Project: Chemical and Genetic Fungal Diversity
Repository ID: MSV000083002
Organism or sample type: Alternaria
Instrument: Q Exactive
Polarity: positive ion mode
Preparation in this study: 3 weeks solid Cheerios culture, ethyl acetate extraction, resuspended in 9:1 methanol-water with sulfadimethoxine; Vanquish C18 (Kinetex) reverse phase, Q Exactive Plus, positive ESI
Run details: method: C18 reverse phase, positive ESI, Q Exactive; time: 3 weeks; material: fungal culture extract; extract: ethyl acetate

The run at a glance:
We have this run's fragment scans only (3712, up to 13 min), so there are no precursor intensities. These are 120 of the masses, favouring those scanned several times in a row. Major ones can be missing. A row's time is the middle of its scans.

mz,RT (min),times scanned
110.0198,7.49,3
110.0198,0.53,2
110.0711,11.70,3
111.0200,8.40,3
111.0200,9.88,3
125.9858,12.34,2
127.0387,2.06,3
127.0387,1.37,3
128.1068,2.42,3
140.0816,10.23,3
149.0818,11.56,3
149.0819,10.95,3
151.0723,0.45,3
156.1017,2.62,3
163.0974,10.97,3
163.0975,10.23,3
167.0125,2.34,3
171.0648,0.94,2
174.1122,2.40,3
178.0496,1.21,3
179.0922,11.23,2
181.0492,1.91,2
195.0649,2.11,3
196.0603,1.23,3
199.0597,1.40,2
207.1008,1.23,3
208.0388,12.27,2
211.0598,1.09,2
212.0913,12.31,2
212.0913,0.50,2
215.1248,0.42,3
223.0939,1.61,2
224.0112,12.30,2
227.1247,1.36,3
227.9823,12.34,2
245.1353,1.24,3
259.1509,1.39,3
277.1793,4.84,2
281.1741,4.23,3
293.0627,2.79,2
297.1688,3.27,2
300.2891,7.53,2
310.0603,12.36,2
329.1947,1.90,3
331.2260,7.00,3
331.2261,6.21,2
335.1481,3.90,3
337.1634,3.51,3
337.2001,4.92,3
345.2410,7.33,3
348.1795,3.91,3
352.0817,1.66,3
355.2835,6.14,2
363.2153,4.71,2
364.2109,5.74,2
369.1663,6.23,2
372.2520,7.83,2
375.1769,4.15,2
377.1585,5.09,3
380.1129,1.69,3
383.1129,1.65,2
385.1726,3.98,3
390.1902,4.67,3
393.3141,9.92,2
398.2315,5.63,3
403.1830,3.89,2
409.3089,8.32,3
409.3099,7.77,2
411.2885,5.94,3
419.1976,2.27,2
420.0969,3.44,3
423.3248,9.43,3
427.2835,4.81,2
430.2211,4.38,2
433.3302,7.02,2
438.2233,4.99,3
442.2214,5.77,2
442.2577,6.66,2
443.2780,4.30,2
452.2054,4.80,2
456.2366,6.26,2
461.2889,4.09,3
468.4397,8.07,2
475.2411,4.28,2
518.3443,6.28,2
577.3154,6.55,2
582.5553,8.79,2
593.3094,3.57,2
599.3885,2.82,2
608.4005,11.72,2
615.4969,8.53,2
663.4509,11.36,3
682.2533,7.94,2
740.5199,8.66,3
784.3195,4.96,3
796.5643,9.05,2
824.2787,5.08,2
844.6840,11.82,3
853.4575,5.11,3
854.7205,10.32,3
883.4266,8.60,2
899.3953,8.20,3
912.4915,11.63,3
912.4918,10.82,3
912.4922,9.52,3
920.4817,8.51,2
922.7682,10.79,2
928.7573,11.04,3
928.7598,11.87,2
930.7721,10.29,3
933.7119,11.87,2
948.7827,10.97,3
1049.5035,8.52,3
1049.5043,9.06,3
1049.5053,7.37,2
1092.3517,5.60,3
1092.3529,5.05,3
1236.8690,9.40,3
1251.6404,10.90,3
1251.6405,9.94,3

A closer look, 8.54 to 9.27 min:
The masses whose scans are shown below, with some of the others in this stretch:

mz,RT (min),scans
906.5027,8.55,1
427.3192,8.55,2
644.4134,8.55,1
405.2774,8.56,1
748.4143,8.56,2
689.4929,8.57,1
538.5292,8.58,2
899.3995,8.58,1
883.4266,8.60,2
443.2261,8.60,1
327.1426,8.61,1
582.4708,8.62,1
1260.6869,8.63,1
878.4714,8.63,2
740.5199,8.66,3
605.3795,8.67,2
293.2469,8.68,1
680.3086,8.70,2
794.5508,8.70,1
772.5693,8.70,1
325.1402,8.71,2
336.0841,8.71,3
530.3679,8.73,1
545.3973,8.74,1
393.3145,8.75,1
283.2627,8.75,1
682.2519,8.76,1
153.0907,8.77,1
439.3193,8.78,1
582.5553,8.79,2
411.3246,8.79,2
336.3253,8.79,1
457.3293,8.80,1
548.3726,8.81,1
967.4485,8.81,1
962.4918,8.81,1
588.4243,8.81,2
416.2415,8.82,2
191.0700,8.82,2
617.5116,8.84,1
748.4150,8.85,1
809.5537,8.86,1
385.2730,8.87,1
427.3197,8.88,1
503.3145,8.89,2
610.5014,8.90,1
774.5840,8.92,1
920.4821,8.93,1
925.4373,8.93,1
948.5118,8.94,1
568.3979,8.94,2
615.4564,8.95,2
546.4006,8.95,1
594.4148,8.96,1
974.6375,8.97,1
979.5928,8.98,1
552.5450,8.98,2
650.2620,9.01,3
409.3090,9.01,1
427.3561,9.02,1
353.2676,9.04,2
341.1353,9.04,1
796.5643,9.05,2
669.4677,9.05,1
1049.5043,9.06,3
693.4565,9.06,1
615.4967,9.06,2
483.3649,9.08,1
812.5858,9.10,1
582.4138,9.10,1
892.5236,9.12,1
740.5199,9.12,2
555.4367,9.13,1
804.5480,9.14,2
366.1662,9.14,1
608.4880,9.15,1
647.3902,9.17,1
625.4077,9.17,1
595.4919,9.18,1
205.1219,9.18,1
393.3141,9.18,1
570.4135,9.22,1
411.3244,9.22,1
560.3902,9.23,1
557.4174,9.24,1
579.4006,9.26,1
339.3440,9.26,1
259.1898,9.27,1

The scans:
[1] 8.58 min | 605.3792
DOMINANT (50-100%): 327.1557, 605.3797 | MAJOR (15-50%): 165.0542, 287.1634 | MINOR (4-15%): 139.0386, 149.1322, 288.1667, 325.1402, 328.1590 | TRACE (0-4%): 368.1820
Ion C36H54NaO6+, likely [M+Na]+ of C36H54O6; structure open.
Assigned peaks: 605.3797 = precursor | 327.1557 = C18H24NaO4+ | 325.1402 = C18H22NaO4+ | 287.1634 = C18H23O3+ | 165.0542 = C9H9O3+ | 149.1322 = C11H17+ | 139.0386 = C7H7O3+

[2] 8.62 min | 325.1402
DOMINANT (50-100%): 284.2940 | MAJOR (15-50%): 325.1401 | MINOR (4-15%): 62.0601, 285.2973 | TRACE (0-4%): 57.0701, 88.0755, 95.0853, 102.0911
Ion formula C18H22NaO4+; adduct and structure open. This ion alone may not settle the call. Much of the strong signal is not assigned to this ion.

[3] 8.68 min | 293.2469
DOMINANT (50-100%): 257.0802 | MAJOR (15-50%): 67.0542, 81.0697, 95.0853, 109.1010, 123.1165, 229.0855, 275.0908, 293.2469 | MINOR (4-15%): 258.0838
Ion formula C19H33O2+; adduct and structure open.
Assigned peaks: 293.2469 = precursor | 123.1165 = C9H15+ | 109.1010 = C8H13+ | 95.0853 = C7H11+ | 81.0697 = C6H9+ | 67.0542 = C5H7+

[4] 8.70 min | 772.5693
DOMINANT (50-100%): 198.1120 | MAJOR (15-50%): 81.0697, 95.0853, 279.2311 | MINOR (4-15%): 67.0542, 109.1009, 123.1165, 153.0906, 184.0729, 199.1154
By mass alone: 123.1165 C9H15+, 109.1009 C8H13+, 95.0853 C7H11+, 81.0697 C6H9+, 67.0542 C5H7+.

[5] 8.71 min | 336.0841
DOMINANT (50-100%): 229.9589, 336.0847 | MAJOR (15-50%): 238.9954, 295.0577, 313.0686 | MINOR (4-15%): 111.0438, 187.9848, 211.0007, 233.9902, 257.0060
By mass alone: 111.0438 C6H7O2+.

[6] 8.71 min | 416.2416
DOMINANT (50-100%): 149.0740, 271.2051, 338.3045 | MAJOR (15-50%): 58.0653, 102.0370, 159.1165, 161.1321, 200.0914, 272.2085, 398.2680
Ion C24H34NO5+, likely [M+H]+ of C24H33NO5; structure open. A better scan would help confirm this.
Assigned peaks: 271.2051 = C19H27O+ | 200.0914 = C9H14NO4+ | 161.1321 = C12H17+ | 159.1165 = C12H15+ | 58.0653 = C3H8N+

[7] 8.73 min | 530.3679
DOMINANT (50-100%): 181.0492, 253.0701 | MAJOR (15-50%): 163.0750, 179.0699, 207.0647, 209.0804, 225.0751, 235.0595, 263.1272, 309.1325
Ion C28H52NO8+, likely [M+NH4]+ of C28H48O8; structure open.
Assigned peaks: 263.1272 = C15H19O4+ | 253.0701 = C12H13O6+ | 235.0595 = C12H11O5+ | 225.0751 = C11H13O5+ | 209.0804 = C11H13O4+ | 207.0647 = C11H11O4+ | 181.0492 = C9H9O4+ | 179.0699 = C10H11O3+ | 163.0750 = C10H11O2+

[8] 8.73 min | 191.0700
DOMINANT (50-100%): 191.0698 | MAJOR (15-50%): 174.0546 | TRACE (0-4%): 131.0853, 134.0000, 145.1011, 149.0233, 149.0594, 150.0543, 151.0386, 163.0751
Reads as calcium adduct ion (CaC5H15N2O3+). A better scan would help confirm this.

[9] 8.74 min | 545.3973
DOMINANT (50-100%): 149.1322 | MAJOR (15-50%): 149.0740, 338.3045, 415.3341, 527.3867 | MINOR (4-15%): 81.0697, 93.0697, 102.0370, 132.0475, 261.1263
Ion C29H57N2O5S+, likely [M+H]+ of C29H56N2O5S; structure open. A better scan would help confirm this.
Assigned peaks: 527.3867 = C29H55N2O4S+ | 415.3341 = C23H47N2O2S+ | 338.3045 = C21H40NO2+ | 149.1322 = C11H17+ | 149.0740 = C5H13N2OS+ | 132.0475 = C5H10NOS+ | 102.0370 = C4H8NS+ | 93.0697 = C7H9+ | 81.0697 = C6H9+
Possible structures for C29H56N2O5S [M+H]+ (probability): CCCCCCCCCCCCCCCCCC(=O)SCCNC(=O)CCNC(=O)C(O)C(C)(C)CO (in silico) 0.17 | other 0.83

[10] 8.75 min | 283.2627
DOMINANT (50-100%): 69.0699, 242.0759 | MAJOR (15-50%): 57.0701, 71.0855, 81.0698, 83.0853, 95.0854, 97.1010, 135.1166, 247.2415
Ion formula C18H35O2+; adduct and structure open.
Assigned peaks: 247.2415 = C18H31+ | 135.1166 = C10H15+ | 97.1010 = C7H13+ | 95.0854 = C7H11+ | 83.0853 = C6H11+ | 81.0698 = C6H9+ | 71.0855 = C5H11+ | 69.0699 = C5H9+ | 57.0701 = C4H9+

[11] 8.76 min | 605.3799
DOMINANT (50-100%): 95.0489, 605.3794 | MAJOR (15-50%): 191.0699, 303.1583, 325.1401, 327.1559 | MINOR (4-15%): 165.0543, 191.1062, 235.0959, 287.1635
Ion C36H54NaO6+, likely [M+Na]+ of C36H54O6; structure open. A better scan would help confirm this.
Assigned peaks: 605.3794 = precursor | 327.1559 = C18H24NaO4+ | 325.1401 = C18H22NaO4+ | 303.1583 = C18H23O4+ | 287.1635 = C18H23O3+ | 235.0959 = C13H15O4+ | 191.1062 = C12H15O2+ | 191.0699 = C11H11O3+ | 165.0543 = C9H9O3+ | 95.0489 = C6H7O+

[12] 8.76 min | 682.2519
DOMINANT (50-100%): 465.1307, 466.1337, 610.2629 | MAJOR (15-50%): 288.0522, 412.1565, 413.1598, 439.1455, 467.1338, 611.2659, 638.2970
No confident match or formula.

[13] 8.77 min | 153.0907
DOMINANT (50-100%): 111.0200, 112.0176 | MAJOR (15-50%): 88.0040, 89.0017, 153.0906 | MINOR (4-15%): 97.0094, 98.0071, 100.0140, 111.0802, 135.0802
Ion formula C9H13O2+; adduct and structure open. A better scan would help confirm this. Much of the strong signal is not assigned to this ion.

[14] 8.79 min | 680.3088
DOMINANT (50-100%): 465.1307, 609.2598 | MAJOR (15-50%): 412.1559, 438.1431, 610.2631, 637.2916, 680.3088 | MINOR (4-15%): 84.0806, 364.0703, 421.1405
By mass alone: 84.0806 C5H10N+.

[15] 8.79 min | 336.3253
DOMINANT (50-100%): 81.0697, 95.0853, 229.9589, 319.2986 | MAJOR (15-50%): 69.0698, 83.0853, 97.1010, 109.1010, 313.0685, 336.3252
Best ion formula, uncertain: C22H42NO+.
Assigned peaks: 336.3252 = precursor | 319.2986 = C22H39O+ | 109.1010 = C8H13+ | 97.1010 = C7H13+ | 95.0853 = C7H11+ | 83.0853 = C6H11+ | 81.0697 = C6H9+ | 69.0698 = C5H9+

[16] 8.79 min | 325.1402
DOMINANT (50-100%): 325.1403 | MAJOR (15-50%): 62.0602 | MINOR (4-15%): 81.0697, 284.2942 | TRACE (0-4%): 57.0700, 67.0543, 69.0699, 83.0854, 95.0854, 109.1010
Best ion formula, uncertain: C18H22NaO4+. This ion alone may not settle the call.

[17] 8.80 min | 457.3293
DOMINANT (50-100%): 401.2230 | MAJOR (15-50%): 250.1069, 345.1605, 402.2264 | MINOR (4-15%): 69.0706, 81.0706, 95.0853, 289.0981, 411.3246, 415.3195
Best ion formula, uncertain: C29H45O4+. Much of the strong signal is not assigned to this ion.

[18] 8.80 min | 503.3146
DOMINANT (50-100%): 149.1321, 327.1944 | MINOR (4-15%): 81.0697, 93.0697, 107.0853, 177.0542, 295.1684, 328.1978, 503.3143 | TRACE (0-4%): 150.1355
Formula candidates: C33H43O4+, score 0.86. Under C33H43O4+: peaks explained: 327.1944 C21H27O3+, 295.1684 C20H23O2+, 177.0542 C10H9O3+, 149.1321 C11H17+, 107.0853 C8H11+, 93.0697 C7H9+, 81.0697 C6H9+.

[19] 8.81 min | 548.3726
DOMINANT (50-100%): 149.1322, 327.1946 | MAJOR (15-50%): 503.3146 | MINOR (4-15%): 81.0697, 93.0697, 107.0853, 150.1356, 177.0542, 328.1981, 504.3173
Best ion formula, uncertain: C35H50NO4+. A better scan would help confirm this.
Assigned peaks: 503.3146 = C33H43O4+ | 327.1946 = C21H27O3+ | 177.0542 = C10H9O3+ | 149.1322 = C11H17+ | 107.0853 = C8H11+ | 93.0697 = C7H9+ | 81.0697 = C6H9+

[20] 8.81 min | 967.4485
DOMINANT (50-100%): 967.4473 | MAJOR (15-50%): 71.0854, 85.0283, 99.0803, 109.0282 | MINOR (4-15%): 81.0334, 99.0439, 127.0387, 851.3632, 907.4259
Best ion formula, uncertain: C46H72NaO20+.
Assigned peaks: 967.4473 = precursor | 907.4259 = C44H68NaO18+ | 851.3632 = C40H60NaO18+ | 127.0387 = C6H7O3+ | 109.0282 = C6H5O2+ | 99.0803 = C6H11O+ | 99.0439 = C5H7O2+ | 85.0283 = C4H5O2+ | 81.0334 = C5H5O+ | 71.0854 = C5H11+

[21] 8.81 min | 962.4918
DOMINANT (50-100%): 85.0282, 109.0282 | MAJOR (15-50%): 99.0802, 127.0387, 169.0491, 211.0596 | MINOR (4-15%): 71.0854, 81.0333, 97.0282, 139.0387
Best ion formula, uncertain: C46H76NO20+.
Assigned peaks: 211.0596 = C10H11O5+ | 169.0491 = C8H9O4+ | 139.0387 = C7H7O3+ | 127.0387 = C6H7O3+ | 109.0282 = C6H5O2+ | 99.0802 = C6H11O+ | 97.0282 = C5H5O2+ | 85.0282 = C4H5O2+ | 81.0333 = C5H5O+ | 71.0854 = C5H11+

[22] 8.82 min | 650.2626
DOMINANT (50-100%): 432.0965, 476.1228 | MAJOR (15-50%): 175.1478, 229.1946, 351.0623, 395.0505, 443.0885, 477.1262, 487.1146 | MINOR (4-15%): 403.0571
Not annotated.

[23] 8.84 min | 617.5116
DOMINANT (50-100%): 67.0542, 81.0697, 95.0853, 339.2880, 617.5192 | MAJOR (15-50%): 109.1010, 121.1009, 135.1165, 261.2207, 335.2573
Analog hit: DG 36:6 | [M+H]+ | delta +4.0313 | +H4. Formula C39H68O5, [M+H]+. The link is tentative.
Assigned peaks: 617.5192 = precursor | 339.2880 = C21H39O3+ | 335.2573 = C21H35O3+ | 261.2207 = C18H29O+ | 135.1165 = C10H15+ | 121.1009 = C9H13+ | 109.1010 = C8H13+ | 95.0853 = C7H11+ | 81.0697 = C6H9+ | 67.0542 = C5H7+

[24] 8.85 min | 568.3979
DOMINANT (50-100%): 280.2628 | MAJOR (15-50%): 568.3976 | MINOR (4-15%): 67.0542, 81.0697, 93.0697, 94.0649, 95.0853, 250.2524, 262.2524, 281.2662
Best ion formula, uncertain: C35H54NO5+.
Assigned peaks: 568.3976 = precursor | 280.2628 = C18H34NO+ | 262.2524 = C18H32N+ | 250.2524 = C17H32N+ | 95.0853 = C7H11+ | 94.0649 = C6H8N+ | 93.0697 = C7H9+ | 81.0697 = C6H9+ | 67.0542 = C5H7+

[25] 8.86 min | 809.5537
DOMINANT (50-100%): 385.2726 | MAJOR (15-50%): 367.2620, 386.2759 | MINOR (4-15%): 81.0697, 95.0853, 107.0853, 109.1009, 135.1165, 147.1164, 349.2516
By mass alone: 147.1164 C11H15+, 135.1165 C10H15+, 109.1009 C8H13+, 107.0853 C8H11+, 95.0853 C7H11+, 81.0697 C6H9+.

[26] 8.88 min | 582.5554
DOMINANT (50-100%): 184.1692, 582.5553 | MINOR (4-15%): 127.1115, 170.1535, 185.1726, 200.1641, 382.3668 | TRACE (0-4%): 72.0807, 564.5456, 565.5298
Best ion formula, uncertain: C35H72N3O3+. A better scan would help confirm this.
Assigned peaks: 582.5553 = precursor | 382.3668 = C24H48NO2+ | 200.1641 = C11H22NO2+ | 184.1692 = C11H22NO+ | 170.1535 = C10H20NO+ | 127.1115 = C8H15O+

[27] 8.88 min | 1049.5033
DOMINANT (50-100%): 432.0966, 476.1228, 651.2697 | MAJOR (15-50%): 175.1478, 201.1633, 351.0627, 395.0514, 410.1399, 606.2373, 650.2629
No annotation.

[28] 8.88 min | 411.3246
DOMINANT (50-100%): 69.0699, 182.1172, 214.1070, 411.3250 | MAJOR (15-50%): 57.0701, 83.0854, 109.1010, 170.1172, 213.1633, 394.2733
Ion formula C28H43O2+; adduct and structure open. A better scan would help confirm this.
Assigned peaks: 411.3250 = precursor | 213.1633 = C16H21+ | 109.1010 = C8H13+ | 83.0854 = C6H11+ | 69.0699 = C5H9+ | 57.0701 = C4H9+

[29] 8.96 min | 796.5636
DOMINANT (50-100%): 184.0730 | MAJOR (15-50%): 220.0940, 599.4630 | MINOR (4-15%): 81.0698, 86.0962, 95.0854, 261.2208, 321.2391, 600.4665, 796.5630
By mass alone: 95.0854 C7H11+, 86.0962 C5H12N+, 81.0698 C6H9+.

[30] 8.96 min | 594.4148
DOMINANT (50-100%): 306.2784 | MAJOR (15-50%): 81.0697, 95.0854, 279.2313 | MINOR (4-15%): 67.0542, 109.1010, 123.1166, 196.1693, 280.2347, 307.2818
Formula candidates: C37H56NO5+, score 0.49. By mass alone: 123.1166 C9H15+, 109.1010 C8H13+, 95.0854 C7H11+, 81.0697 C6H9+, 67.0542 C5H7+.

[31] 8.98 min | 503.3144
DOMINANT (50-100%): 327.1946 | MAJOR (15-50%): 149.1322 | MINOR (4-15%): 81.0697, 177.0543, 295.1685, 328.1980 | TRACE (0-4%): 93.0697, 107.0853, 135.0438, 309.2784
Formula candidates: C33H43O4+, score 0.87. Under C33H43O4+: assigned product ions: 327.1946 C21H27O3+, 295.1685 C20H23O2+, 177.0543 C10H9O3+, 149.1322 C11H17+, 81.0697 C6H9+.

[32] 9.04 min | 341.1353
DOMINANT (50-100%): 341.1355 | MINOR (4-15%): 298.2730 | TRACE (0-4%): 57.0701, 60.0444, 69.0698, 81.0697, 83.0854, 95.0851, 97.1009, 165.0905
By mass alone: 97.1009 C7H13+, 95.0851 C7H11+, 83.0854 C6H11+, 81.0697 C6H9+, 69.0698 C5H9+, 60.0444 C2H6NO+, 57.0701 C4H9+.

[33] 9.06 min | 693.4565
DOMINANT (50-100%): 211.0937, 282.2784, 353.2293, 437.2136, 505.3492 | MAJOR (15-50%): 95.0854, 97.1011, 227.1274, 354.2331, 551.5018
Best ion formula, uncertain: C37H66NaO10+.
Assigned peaks: 505.3492 = C28H50NaO6+ | 437.2136 = C21H34NaO8+ | 354.2331 = C27H30+• | 353.2293 = C18H34NaO5+ | 227.1274 = C12H19O4+ | 211.0937 = C9H16NaO4+ | 97.1011 = C7H13+ | 95.0854 = C7H11+

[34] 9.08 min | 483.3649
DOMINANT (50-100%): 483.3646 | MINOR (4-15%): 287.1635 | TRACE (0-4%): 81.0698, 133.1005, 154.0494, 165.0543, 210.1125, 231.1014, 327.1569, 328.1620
Ion formula C26H52NaO6+; adduct and structure open. This ion alone may not settle the call.

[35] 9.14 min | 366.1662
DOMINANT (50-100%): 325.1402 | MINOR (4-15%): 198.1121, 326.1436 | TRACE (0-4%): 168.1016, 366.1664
Best ion formula, uncertain: C20H25NNaO4+.
Assigned peaks: 366.1664 = precursor | 325.1402 = C18H22NaO4+ | 198.1121 = C10H16NO3+

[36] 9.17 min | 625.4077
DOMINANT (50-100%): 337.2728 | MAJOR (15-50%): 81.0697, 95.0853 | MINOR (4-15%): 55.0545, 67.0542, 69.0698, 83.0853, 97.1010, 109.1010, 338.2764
Formula candidates: C38H57O7+, score 0.79. If right, neutral C38H56O7, [M+H]+. Under C38H57O7+: assigned product ions: 337.2728 C21H37O3+, 109.1010 C8H13+, 97.1010 C7H13+, 95.0853 C7H11+, 83.0853 C6H11+, 81.0697 C6H9+, 69.0698 C5H9+, 67.0542 C5H7+, 55.0545 C4H7+.

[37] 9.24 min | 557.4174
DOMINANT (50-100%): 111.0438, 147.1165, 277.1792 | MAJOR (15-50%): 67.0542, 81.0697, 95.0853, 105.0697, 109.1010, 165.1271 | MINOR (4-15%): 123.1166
Formula candidates: C35H57O5+, score 0.49. By mass alone: 165.1271 C11H17O+, 147.1165 C11H15+, 123.1166 C9H15+, 111.0438 C6H7O2+, 109.1010 C8H13+, 105.0697 C8H9+, 95.0853 C7H11+, 81.0697 C6H9+, 67.0542 C5H7+.

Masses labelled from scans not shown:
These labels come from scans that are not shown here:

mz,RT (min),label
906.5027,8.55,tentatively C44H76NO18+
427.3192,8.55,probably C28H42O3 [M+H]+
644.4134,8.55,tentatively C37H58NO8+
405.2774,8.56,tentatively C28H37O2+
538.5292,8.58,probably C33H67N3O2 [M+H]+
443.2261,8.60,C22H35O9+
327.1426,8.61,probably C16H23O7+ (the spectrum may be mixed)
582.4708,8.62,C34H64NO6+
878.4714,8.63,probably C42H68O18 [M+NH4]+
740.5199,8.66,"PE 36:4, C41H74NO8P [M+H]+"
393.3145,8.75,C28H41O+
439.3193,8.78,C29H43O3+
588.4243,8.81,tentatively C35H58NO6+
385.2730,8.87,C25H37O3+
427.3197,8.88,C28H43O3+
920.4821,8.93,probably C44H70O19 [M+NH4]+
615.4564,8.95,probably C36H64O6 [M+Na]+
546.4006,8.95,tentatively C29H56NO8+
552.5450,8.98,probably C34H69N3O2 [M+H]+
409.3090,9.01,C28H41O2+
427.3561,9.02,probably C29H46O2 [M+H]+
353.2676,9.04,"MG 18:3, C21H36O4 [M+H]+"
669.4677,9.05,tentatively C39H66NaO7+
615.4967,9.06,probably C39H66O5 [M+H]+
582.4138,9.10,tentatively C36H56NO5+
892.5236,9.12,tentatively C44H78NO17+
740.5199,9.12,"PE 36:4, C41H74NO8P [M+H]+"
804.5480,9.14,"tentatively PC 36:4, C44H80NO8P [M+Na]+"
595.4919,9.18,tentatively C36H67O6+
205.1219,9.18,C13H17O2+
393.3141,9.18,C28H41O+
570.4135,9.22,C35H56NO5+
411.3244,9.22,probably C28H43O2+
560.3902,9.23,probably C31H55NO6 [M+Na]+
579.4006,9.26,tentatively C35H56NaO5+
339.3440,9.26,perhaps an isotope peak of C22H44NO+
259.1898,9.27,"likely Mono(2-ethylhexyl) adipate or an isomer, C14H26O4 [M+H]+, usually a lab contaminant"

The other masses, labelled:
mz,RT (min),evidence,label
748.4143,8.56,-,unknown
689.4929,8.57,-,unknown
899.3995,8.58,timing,probably [M+K]+ of the molecule that gives 878.4714 (C42H68O18)
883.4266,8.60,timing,probably [M+Na]+ of the molecule that gives 878.4714 (C42H68O18)
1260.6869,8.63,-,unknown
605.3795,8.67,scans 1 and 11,probably C36H54O6 [M+Na]+
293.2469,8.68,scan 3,C19H33O2+
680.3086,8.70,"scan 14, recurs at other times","unknown (perhaps background, or a peak's tail)"
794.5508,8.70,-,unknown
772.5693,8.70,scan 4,unknown
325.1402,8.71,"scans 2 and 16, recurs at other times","probably C18H22NaO4+ (the spectrum may be mixed) (perhaps background, or a peak's tail)"
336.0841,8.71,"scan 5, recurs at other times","unknown (perhaps background, or a peak's tail)"
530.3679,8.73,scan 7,probably C28H48O8 [M+NH4]+
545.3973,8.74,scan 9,probably C29H56N2O5S [M+H]+
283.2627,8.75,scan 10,C18H35O2+
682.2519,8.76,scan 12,unknown
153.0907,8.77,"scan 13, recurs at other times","probably C9H13O2+ (the spectrum may be mixed) (perhaps background, or a peak's tail)"
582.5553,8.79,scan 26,tentatively C35H72N3O3+
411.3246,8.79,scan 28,probably C28H43O2+
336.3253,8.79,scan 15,tentatively C22H42NO+
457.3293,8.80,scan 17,tentatively C29H45O4+ (the spectrum may be mixed)
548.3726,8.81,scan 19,tentatively C35H50NO4+
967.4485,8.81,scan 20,tentatively C46H72NaO20+
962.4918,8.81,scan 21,tentatively C46H76NO20+
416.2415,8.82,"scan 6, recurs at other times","probably C24H33NO5 [M+H]+ (perhaps background, or a peak's tail)"
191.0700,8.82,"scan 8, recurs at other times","probably a calcium adduct ion (perhaps background, or a peak's tail)"
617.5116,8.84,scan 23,probably C39H68O5 [M+H]+
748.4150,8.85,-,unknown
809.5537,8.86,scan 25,unknown
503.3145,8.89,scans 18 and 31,unknown
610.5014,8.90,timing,probably [M+NH4]+ of the molecule that gives 615.4564 (C36H64O6)
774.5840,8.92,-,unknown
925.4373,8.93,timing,probably [M+Na]+ of the molecule that gives 920.4821 (C44H70O19)
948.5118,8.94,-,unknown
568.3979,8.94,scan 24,tentatively C35H54NO5+
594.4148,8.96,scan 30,unknown
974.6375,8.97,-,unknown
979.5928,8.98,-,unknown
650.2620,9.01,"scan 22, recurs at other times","unknown (perhaps background, or a peak's tail)"
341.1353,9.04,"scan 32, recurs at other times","unknown (perhaps background, or a peak's tail)"
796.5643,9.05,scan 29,unknown
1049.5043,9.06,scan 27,unknown
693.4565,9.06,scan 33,tentatively C37H66NaO10+
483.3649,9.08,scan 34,probably C26H52NaO6+
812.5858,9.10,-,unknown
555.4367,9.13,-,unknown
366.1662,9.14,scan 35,tentatively C20H25NNaO4+
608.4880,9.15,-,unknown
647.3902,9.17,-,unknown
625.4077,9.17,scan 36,unknown
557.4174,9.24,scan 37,unknown

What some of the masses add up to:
- At 8.63 min, 3 masses probably come from one molecule, C42H68O18: 878.4714 [M+NH4]+, 883.4266 [M+Na]+ and 899.3995 [M+K]+.
- At 8.93 min, 2 masses probably come from one molecule, C44H70O19: 920.4821 [M+NH4]+ and 925.4373 [M+Na]+.
- At 8.95 min, 2 masses probably come from one molecule, C36H64O6: 615.4564 [M+Na]+ and 610.5014 [M+NH4]+.